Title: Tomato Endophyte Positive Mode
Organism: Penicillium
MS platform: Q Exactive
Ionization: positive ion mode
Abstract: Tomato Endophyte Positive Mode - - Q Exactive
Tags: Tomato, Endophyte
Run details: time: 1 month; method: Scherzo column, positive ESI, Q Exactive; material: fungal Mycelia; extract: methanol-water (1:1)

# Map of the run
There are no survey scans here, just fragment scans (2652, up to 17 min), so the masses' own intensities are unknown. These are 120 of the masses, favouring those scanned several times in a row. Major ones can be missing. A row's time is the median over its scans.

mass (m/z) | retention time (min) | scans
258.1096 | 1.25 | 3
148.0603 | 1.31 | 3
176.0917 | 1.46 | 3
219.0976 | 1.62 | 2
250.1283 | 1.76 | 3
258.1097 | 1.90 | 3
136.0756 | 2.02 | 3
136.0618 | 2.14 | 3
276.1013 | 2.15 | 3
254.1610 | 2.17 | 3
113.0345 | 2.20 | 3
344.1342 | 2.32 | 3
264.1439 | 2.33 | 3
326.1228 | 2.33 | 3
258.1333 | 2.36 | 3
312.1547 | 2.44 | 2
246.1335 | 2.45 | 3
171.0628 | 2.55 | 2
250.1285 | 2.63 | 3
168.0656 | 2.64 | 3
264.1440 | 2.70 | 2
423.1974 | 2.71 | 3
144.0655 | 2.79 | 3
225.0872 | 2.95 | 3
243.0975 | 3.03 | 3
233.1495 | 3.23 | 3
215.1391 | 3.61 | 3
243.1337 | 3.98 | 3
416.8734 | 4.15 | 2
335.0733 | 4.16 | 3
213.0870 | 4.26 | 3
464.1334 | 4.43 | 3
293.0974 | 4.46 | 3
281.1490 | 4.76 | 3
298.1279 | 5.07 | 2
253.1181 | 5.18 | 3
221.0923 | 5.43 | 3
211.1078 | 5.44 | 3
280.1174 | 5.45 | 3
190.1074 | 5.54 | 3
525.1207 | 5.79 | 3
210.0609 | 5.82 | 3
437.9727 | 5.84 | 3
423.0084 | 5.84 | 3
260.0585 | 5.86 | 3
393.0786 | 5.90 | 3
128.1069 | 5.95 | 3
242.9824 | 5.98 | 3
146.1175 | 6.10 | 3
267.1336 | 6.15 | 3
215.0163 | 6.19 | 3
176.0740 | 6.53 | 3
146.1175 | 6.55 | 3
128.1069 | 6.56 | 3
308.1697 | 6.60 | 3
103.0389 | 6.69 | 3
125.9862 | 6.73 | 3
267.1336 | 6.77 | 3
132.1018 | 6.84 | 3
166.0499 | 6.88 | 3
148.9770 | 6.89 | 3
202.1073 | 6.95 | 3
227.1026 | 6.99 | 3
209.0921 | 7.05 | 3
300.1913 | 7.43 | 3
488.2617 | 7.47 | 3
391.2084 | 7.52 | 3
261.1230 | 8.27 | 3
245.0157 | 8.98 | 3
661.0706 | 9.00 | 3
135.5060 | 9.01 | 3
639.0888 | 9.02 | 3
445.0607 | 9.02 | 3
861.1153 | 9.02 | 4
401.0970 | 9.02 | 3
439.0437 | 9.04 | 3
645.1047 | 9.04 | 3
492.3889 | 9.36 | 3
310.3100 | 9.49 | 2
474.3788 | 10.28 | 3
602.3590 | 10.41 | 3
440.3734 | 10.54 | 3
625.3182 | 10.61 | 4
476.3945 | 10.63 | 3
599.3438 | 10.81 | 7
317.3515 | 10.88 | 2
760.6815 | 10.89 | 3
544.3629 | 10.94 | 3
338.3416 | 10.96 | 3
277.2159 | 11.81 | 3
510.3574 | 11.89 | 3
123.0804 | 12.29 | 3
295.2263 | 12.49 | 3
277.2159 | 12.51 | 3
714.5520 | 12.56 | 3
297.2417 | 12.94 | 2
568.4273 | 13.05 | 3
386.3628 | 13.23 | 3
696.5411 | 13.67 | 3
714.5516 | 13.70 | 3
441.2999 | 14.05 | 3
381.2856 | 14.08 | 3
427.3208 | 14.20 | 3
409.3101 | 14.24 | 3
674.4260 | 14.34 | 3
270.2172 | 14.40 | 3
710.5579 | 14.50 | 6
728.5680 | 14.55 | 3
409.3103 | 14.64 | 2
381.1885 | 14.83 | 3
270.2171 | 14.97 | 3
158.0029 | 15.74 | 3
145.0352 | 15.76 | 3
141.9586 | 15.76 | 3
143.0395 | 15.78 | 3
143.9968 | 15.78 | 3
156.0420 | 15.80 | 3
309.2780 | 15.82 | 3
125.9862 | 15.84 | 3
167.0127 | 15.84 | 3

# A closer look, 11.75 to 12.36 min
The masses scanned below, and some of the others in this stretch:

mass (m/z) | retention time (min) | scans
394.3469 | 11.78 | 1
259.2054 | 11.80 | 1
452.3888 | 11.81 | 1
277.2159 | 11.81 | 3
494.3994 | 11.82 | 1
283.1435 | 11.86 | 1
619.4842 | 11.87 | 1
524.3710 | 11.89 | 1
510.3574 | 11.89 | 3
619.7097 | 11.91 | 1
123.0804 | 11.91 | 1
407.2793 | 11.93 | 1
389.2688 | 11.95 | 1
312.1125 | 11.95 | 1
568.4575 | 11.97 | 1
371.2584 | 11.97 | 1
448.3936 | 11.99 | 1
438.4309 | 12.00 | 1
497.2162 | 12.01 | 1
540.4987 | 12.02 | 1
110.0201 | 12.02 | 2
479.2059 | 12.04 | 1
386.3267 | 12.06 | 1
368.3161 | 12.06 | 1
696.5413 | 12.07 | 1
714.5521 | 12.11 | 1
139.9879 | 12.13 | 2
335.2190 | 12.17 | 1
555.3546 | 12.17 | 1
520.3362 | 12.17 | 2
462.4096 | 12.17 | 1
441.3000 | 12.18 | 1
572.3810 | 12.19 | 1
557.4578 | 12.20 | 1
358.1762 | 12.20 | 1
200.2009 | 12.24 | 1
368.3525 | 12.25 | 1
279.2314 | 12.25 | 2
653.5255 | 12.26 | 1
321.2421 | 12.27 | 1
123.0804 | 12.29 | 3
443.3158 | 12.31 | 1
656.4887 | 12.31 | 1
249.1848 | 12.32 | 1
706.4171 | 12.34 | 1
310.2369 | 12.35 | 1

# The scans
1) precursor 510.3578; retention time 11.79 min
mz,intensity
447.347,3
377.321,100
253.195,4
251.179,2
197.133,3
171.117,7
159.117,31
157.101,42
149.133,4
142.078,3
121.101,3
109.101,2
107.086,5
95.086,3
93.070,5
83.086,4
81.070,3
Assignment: Tentative composition C32H48NO4+. Confidence 0.88.
Fragment ions: 93.070: C7H9+; 107.086: C8H11+; 149.133: C11H17+; 157.101: C12H13+; 159.117: C12H15+; 171.117: C13H15+; 377.321: C28H41+

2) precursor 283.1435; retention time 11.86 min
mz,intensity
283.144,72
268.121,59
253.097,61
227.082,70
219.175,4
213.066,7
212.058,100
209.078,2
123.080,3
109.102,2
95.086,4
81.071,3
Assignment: Tentative composition C17H19N2O2+. Confidence 0.60.
Fragment ions: 212.058: C12H8N2O2+•; 213.066: C12H9N2O2+; 227.082: C13H11N2O2+; 253.097: C15H13N2O2+; 268.121: C16H16N2O2+•; 283.144: C17H19N2O2+ (precursor)

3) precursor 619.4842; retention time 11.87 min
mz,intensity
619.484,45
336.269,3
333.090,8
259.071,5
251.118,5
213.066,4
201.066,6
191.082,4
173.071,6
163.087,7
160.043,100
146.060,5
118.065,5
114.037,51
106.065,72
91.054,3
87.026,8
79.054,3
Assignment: By mass alone: 118.065 C8H8N+, 106.065 C7H8N+.

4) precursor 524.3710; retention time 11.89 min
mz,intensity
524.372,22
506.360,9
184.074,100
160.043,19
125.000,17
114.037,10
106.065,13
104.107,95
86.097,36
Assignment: Fragments are those of a lysophosphatidylcholine. Mass fits LPC 18:0, C26H54NO7P, as [M+H]+. The spectrum gives chain length, not branching or attachment site.
Fragment ions: 86.097: C5H12N+; 104.107: C5H14NO+; 106.065: C7H8N+; 125.000: C2H6O4P+; 184.074: C5H15NO4P+; 506.360: C26H53NO6P+; 524.372: C26H55NO7P+ (precursor)

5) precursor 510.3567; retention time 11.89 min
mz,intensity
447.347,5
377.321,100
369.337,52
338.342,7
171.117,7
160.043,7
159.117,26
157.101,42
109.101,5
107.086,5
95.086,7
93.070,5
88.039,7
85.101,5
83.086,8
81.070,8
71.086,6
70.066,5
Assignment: Tentative composition C32H48NO4+. Confidence 0.88.
Fragment ions: 70.066: C4H8N+; 71.086: C5H11+; 81.070: C6H9+; 83.086: C6H11+; 85.101: C6H13+; 88.039: C3H6NO2+; 93.070: C7H9+; 95.086: C7H11+; 107.086: C8H11+; 109.101: C8H13+; 157.101: C12H13+; 159.117: C12H15+; 171.117: C13H15+; 377.321: C28H41+

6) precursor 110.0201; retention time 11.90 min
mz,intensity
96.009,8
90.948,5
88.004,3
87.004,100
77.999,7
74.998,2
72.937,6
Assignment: Likely inorganic or metal-containing ion. A better scan would help confirm this. Confidence 0.90.

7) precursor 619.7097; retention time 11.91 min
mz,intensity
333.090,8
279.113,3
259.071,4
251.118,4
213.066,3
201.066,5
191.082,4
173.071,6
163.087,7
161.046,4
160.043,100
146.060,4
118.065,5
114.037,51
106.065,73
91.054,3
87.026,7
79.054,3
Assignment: By mass alone: 118.065 C8H8N+, 106.065 C7H8N+.

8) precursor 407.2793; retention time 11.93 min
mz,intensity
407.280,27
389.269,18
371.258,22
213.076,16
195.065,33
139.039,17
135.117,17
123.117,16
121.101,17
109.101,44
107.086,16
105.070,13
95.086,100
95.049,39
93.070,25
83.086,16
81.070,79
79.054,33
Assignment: Tentative composition C24H39O5+. Confidence 0.78.
Fragment ions: 79.054: C6H7+; 81.070: C6H9+; 83.086: C6H11+; 93.070: C7H9+; 95.049: C6H7O+; 95.086: C7H11+; 105.070: C8H9+; 107.086: C8H11+; 109.101: C8H13+; 121.101: C9H13+; 123.117: C9H15+; 135.117: C10H15+; 139.039: C7H7O3+; 195.065: C10H11O4+; 213.076: C10H13O5+; 371.258: C24H35O3+; 389.269: C24H37O4+; 407.280: C24H39O5+ (precursor)

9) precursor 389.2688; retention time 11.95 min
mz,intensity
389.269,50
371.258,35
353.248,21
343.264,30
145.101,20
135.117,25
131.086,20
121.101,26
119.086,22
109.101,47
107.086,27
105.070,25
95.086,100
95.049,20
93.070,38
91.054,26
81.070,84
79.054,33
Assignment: The ion is C24H37O4+. Confidence 1.00.
Fragment ions: 79.054: C6H7+; 81.070: C6H9+; 91.054: C7H7+; 93.070: C7H9+; 95.049: C6H7O+; 95.086: C7H11+; 105.070: C8H9+; 107.086: C8H11+; 109.101: C8H13+; 119.086: C9H11+; 121.101: C9H13+; 131.086: C10H11+; 135.117: C10H15+; 145.101: C11H13+; 343.264: C23H35O2+; 353.248: C24H33O2+; 371.258: C24H35O3+; 389.269: C24H37O4+ (precursor)

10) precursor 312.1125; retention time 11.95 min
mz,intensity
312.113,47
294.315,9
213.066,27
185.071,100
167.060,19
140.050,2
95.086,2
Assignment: Ion C20H14N3O+, likely [M+H]+ of C20H13N3O; structure open. Confidence 0.99.
Fragment ions: 167.060: C11H7N2+; 185.071: C11H9N2O+; 312.113: C20H14N3O+ (precursor)
Candidates for C20H13N3O [M+H]+, with the chance of each: (1H-Indol-3-yl)(9H-pyrido[3,4-b]indol-1-yl)methanone, O=C(c1c[nH]c2ccccc12)c1nccc2c1[nH]c1ccccc12, p=16%; Marinoquinoline F, O=C(c1c[nH]c2ccccc12)c1nc2ccccc2c2cc[nH]c12, p=10%; not listed, p=74%

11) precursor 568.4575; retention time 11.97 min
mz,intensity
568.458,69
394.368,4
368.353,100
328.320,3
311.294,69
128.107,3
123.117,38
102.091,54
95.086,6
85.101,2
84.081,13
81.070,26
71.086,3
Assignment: The ion is C33H62NO6+. Confidence 0.99. Likely class: Fatty Acyls.
Fragment ions: 81.070: C6H9+; 84.081: C5H10N+; 95.086: C7H11+; 102.091: C5H12NO+; 123.117: C9H15+; 311.294: C20H39O2+; 368.353: C23H46NO2+; 568.458: C33H62NO6+ (precursor)

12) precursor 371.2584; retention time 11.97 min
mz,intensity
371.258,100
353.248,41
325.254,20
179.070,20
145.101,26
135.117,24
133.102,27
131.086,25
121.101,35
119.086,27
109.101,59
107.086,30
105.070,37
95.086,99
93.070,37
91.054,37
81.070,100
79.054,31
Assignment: The ion is C24H35O3+. Confidence 0.96.
Fragment ions: 79.054: C6H7+; 81.070: C6H9+; 91.054: C7H7+; 93.070: C7H9+; 95.086: C7H11+; 105.070: C8H9+; 107.086: C8H11+; 109.101: C8H13+; 119.086: C9H11+; 121.101: C9H13+; 131.086: C10H11+; 133.102: C10H13+; 135.117: C10H15+; 145.101: C11H13+; 179.070: C10H11O3+; 325.254: C23H33O+; 353.248: C24H33O2+; 371.258: C24H35O3+ (precursor)

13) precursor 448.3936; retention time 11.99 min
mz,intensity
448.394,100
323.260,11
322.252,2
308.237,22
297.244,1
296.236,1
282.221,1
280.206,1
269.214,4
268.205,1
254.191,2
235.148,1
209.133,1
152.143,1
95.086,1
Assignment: The ion is best explained as C32H50N+.
Fragment ions: 152.143: C10H18N+; 254.191: C18H24N+; 269.214: C19H27N+•; 280.206: C20H26N+; 296.236: C21H30N+; 308.237: C22H30N+; 322.252: C23H32N+; 323.260: C23H33N+•; 448.394: C32H50N+ (precursor)

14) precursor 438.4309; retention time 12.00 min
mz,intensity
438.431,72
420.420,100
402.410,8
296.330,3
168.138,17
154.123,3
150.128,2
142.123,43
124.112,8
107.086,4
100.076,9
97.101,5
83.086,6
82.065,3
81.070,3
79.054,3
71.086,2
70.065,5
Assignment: The ion is C28H56NO2+. Confidence 0.91.
Fragment ions: 70.065: C4H8N+; 83.086: C6H11+; 97.101: C7H13+; 100.076: C5H10NO+; 124.112: C8H14N+; 142.123: C8H16NO+; 168.138: C10H18NO+; 402.410: C28H52N+; 420.420: C28H54NO+; 438.431: C28H56NO2+ (precursor)

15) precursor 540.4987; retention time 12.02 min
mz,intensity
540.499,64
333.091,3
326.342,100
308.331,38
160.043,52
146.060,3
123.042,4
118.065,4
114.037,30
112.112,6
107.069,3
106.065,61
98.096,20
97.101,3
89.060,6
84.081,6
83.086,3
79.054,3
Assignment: The ion is C33H66NO4+. Confidence 0.97.
Fragment ions: 84.081: C5H10N+; 98.096: C6H12N+; 106.065: C7H8N+; 112.112: C7H14N+; 308.331: C21H42N+; 326.342: C21H44NO+; 540.499: C33H66NO4+ (precursor)

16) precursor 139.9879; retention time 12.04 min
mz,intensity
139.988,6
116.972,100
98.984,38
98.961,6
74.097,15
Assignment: Likely inorganic or metal-containing ion. Confidence 0.80.

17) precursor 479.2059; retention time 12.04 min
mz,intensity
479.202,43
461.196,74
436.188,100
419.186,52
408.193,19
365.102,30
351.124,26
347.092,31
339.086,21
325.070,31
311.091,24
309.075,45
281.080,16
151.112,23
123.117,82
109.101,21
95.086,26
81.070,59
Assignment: The ion is C28H31O7+. Confidence 0.96.
Fragment ions: 81.070: C6H9+; 95.086: C7H11+; 109.101: C8H13+; 123.117: C9H15+; 151.112: C10H15O+; 281.080: C17H13O4+; 309.075: C18H13O5+; 311.091: C18H15O5+; 325.070: C18H13O6+; 339.086: C19H15O6+; 347.092: C21H15O5+; 351.124: C21H19O5+; 365.102: C21H17O6+; 408.193: C25H28O5+•; 419.186: C26H27O5+; 436.188: C26H28O6+•; 461.196: C28H29O6+; 479.202: C28H31O7+ (precursor)

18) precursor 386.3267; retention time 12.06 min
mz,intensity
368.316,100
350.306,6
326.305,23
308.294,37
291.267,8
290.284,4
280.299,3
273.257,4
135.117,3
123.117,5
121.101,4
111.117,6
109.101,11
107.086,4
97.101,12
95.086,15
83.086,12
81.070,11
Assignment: The ion is C22H44NO4+. Confidence 1.00.
Fragment ions: 81.070: C6H9+; 83.086: C6H11+; 95.086: C7H11+; 97.101: C7H13+; 107.086: C8H11+; 109.101: C8H13+; 111.117: C8H15+; 123.117: C9H15+; 273.257: C20H33+; 290.284: C20H36N+; 291.267: C20H35O+; 308.294: C20H38NO+; 326.305: C20H40NO2+; 350.306: C22H40NO2+; 368.316: C22H42NO3+

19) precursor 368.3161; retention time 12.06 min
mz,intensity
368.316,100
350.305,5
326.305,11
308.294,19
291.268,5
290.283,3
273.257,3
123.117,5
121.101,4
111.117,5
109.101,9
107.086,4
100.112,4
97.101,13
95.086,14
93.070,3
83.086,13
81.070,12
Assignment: The ion is C22H42NO3+. Confidence 1.00.
Fragment ions: 81.070: C6H9+; 83.086: C6H11+; 93.070: C7H9+; 95.086: C7H11+; 97.101: C7H13+; 100.112: C6H14N+; 107.086: C8H11+; 109.101: C8H13+; 111.117: C8H15+; 121.101: C9H13+; 123.117: C9H15+; 273.257: C20H33+; 290.283: C20H36N+; 291.268: C20H35O+; 308.294: C20H38NO+; 326.305: C20H40NO2+; 350.305: C22H40NO2+; 368.316: C22H42NO3+ (precursor)

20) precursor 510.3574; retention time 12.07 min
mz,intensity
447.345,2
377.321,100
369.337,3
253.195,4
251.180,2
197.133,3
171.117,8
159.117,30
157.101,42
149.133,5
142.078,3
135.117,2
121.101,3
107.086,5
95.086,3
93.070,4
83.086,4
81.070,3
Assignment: Tentative composition C32H48NO4+. Confidence 0.88.
Fragment ions: 93.070: C7H9+; 107.086: C8H11+; 149.133: C11H17+; 157.101: C12H13+; 159.117: C12H15+; 171.117: C13H15+; 377.321: C28H41+

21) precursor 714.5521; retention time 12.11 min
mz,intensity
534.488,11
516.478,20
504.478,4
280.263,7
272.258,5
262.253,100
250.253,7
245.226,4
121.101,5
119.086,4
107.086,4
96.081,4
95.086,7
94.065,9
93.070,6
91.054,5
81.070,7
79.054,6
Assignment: Tentatively the lipid HexCer 34:2;O3 (C40H75NO9, [M+H]+). Confidence 0.63.
Fragment ions: 79.054: C6H7+; 81.070: C6H9+; 91.054: C7H7+; 93.070: C7H9+; 94.065: C6H8N+; 95.086: C7H11+; 107.086: C8H11+; 119.086: C9H11+; 121.101: C9H13+; 245.226: C18H29+; 250.253: C17H32N+; 262.253: C18H32N+; 272.258: C16H34NO2+; 280.263: C18H34NO+; 516.478: C34H62NO2+; 534.488: C34H64NO3+

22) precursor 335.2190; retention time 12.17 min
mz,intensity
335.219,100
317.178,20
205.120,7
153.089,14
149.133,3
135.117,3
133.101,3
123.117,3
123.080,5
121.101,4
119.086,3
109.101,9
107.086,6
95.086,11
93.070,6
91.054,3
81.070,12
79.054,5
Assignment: Ion C18H32NaO4+, likely [M+Na]+ of C18H32O4; structure open. A better scan would help confirm this. Confidence 0.85.
Fragment ions: 79.054: C6H7+; 81.070: C6H9+; 91.054: C7H7+; 93.070: C7H9+; 95.086: C7H11+; 107.086: C8H11+; 109.101: C8H13+; 119.086: C9H11+; 121.101: C9H13+; 123.080: C8H11O+; 123.117: C9H15+; 133.101: C10H13+; 135.117: C10H15+; 149.133: C11H17+; 153.089: C7H14NaO2+; 205.120: C11H18NaO2+; 335.219: C18H32NaO4+ (precursor)

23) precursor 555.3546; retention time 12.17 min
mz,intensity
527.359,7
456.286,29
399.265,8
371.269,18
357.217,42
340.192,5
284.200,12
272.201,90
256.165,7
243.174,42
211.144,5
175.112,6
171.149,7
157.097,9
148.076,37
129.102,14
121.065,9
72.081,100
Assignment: By mass alone: 171.149 C9H19N2O+, 157.097 C7H13N2O2+, 129.102 C6H13N2O+, 121.065 C8H9O+, 72.081 C4H10N+. Ranked ion formulas (unconfirmed): C31H47N4O5+ 0.13.

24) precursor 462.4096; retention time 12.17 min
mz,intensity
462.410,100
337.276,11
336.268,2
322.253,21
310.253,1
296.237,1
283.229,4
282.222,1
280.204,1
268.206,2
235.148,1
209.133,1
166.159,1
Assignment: Tentative composition C33H52N+. Confidence 0.60.
Fragment ions: 166.159: C11H20N+; 268.206: C19H26N+; 283.229: C20H29N+•; 322.253: C23H32N+; 336.268: C24H34N+; 337.276: C24H35N+•; 462.410: C33H52N+ (precursor)

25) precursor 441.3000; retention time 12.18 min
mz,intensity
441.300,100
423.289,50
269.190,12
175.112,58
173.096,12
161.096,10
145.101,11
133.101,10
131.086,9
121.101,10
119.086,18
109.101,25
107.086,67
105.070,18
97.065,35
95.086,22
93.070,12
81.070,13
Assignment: Ion C28H41O4+, likely [M+H]+ of C28H40O4; structure open. Confidence 0.93. Likely class: Steroids and steroid derivatives.
Fragment ions: 81.070: C6H9+; 93.070: C7H9+; 95.086: C7H11+; 97.065: C6H9O+; 105.070: C8H9+; 107.086: C8H11+; 109.101: C8H13+; 119.086: C9H11+; 121.101: C9H13+; 131.086: C10H11+; 133.101: C10H13+; 145.101: C11H13+; 161.096: C11H13O+; 173.096: C12H13O+; 175.112: C12H15O+; 269.190: C19H25O+; 423.289: C28H39O3+; 441.300: C28H41O4+ (precursor)
Candidates for C28H40O4 [M+H]+, with the chance of each: CC1=C(C)C(=O)OC(C(C)C2CCC3C4CCC5(O)CC=CC(=O)C5(C)C4CCC23C)C1, p=24%; CC1=C(C)C(=O)OC(C(C)C2CCC3C4C(O)CC5=CC(=O)CCC5(C)C4CCC23C)C1 (in silico), p=3%; not listed, p=73%

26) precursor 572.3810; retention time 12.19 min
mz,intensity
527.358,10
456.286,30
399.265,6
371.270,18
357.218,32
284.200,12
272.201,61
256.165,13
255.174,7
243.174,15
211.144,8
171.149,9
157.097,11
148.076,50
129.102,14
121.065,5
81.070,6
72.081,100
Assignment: Ranked ion formulas (unconfirmed): C31H50N5O5+ 0.61. Top candidate: [M+H]+ of C31H49N5O5. If C31H50N5O5+: fragments: 527.358 C30H47N4O4+, 456.286 C26H38N3O4+, 399.265 C24H35N2O3+, 371.270 C23H35N2O2+, 357.218 C21H29N2O3+, 284.200 C19H26NO+, 272.201 C18H26NO+, 256.165 C12H22N3O3+, 255.174 C18H23O+, 243.174 C17H23O+, 211.144 C11H19N2O2+, 171.149 C9H19N2O+, 157.097 C7H13N2O2+, 148.076 C9H10NO+, 129.102 C6H13N2O+, 121.065 C8H9O+, 81.070 C6H9+, 72.081 C4H10N+.

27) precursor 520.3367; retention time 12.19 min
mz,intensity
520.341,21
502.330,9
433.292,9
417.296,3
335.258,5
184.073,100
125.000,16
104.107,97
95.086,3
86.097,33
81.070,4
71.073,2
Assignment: Ion C26H51NO7P+, likely [M+H]+ of C26H50NO7P; structure open. Confidence 0.96. Likely class: Glycerophospholipids.
Fragment ions: 86.097: C5H12N+; 104.107: C5H14NO+; 125.000: C2H6O4P+; 184.073: C5H15NO4P+; 335.258: C21H35O3+; 502.330: C26H49NO6P+; 520.341: C26H51NO7P+ (precursor)

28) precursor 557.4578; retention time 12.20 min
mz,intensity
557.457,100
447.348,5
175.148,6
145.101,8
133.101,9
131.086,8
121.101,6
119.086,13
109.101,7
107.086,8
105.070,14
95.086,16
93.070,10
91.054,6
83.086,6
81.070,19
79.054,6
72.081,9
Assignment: Tentative composition C36H61O4+. Confidence 0.70.
Fragment ions: 79.054: C6H7+; 81.070: C6H9+; 83.086: C6H11+; 91.054: C7H7+; 93.070: C7H9+; 95.086: C7H11+; 105.070: C8H9+; 107.086: C8H11+; 109.101: C8H13+; 119.086: C9H11+; 121.101: C9H13+; 131.086: C10H11+; 133.101: C10H13+; 145.101: C11H13+; 175.148: C13H19+; 447.348: C28H47O4+; 557.457: C36H61O4+ (precursor)

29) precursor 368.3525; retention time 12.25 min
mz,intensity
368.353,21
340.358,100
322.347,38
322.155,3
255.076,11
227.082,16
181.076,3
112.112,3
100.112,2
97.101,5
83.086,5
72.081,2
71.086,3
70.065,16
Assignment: The ion is C23H46NO2+. Confidence 1.00. Likely class: Carboxylic acids and derivatives.
Fragment ions: 70.065: C4H8N+; 83.086: C6H11+; 97.101: C7H13+; 322.347: C22H44N+; 340.358: C22H46NO+; 368.353: C23H46NO2+ (precursor)

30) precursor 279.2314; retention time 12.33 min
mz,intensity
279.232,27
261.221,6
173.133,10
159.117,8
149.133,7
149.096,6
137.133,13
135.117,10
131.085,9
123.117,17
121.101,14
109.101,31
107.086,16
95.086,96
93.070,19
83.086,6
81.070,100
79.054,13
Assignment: C18H30O2, seen as [M+H]+: FA 18:3. The chain is known only by its carbons and double bonds. (fatty acid).
Fragment ions: 79.054: C6H7+; 81.070: C6H9+; 83.086: C6H11+; 93.070: C7H9+; 95.086: C7H11+; 107.086: C8H11+; 109.101: C8H13+; 121.101: C9H13+; 123.117: C9H15+; 131.085: C10H11+; 135.117: C10H15+; 137.133: C10H17+; 149.096: C10H13O+; 149.133: C11H17+; 261.221: C18H29O+; 279.232: C18H31O2+ (precursor)

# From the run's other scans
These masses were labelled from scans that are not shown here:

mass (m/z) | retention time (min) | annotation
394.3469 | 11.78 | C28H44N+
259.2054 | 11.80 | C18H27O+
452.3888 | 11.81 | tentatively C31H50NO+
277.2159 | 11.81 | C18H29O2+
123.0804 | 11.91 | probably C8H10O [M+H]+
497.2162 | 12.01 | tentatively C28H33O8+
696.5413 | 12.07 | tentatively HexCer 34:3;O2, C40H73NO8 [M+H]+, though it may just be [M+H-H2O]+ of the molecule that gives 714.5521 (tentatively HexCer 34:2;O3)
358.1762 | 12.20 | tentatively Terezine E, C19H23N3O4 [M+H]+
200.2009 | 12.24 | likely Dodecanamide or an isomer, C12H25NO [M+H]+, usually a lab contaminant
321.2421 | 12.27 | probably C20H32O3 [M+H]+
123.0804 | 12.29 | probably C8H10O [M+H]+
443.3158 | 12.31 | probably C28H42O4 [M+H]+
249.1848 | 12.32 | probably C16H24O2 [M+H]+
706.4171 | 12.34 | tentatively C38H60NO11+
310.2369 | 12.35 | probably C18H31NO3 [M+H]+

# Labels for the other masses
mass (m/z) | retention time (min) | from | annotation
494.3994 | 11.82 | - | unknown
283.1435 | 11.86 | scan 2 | tentatively C17H19N2O2+
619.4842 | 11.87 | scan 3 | unknown
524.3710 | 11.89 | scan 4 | LPC 18:0, C26H54NO7P [M+H]+
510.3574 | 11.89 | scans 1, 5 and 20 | tentatively C32H48NO4+
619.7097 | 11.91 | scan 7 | unknown
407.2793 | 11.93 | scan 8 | tentatively C24H39O5+
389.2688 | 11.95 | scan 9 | C24H37O4+
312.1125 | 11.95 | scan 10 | probably C20H13N3O [M+H]+
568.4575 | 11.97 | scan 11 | C33H62NO6+
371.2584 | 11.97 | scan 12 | C24H35O3+
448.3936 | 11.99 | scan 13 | C32H50N+
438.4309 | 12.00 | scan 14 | C28H56NO2+
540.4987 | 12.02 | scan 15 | C33H66NO4+
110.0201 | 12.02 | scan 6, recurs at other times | probably an inorganic or metal-containing ion (perhaps background, or a peak's tail)
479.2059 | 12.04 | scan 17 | C28H31O7+
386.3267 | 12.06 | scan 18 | C22H44NO4+
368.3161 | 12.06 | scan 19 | C22H42NO3+
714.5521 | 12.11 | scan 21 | tentatively HexCer 34:2;O3, C40H75NO9 [M+H]+
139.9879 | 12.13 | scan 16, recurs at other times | probably an inorganic or metal-containing ion (perhaps background, or a peak's tail)
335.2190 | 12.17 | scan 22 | probably C18H32O4 [M+Na]+
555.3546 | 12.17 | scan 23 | unknown
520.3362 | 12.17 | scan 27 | probably C26H50NO7P [M+H]+
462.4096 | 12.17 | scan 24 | tentatively C33H52N+
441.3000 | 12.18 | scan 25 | probably C28H40O4 [M+H]+
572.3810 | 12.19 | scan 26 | unknown
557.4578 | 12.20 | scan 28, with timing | probably [2M+H]+ of the molecule that gives 279.2314 (putatively FA 18:3)
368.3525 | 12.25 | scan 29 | C23H46NO2+
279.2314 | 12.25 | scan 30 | putatively FA 18:3, C18H30O2 [M+H]+
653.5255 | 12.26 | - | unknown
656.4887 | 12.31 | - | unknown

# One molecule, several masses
- At 12.25 min, 2 masses probably come from one molecule, putatively FA 18:3 (C18H30O2): 279.2314 [M+H]+ and 557.4578 [2M+H]+.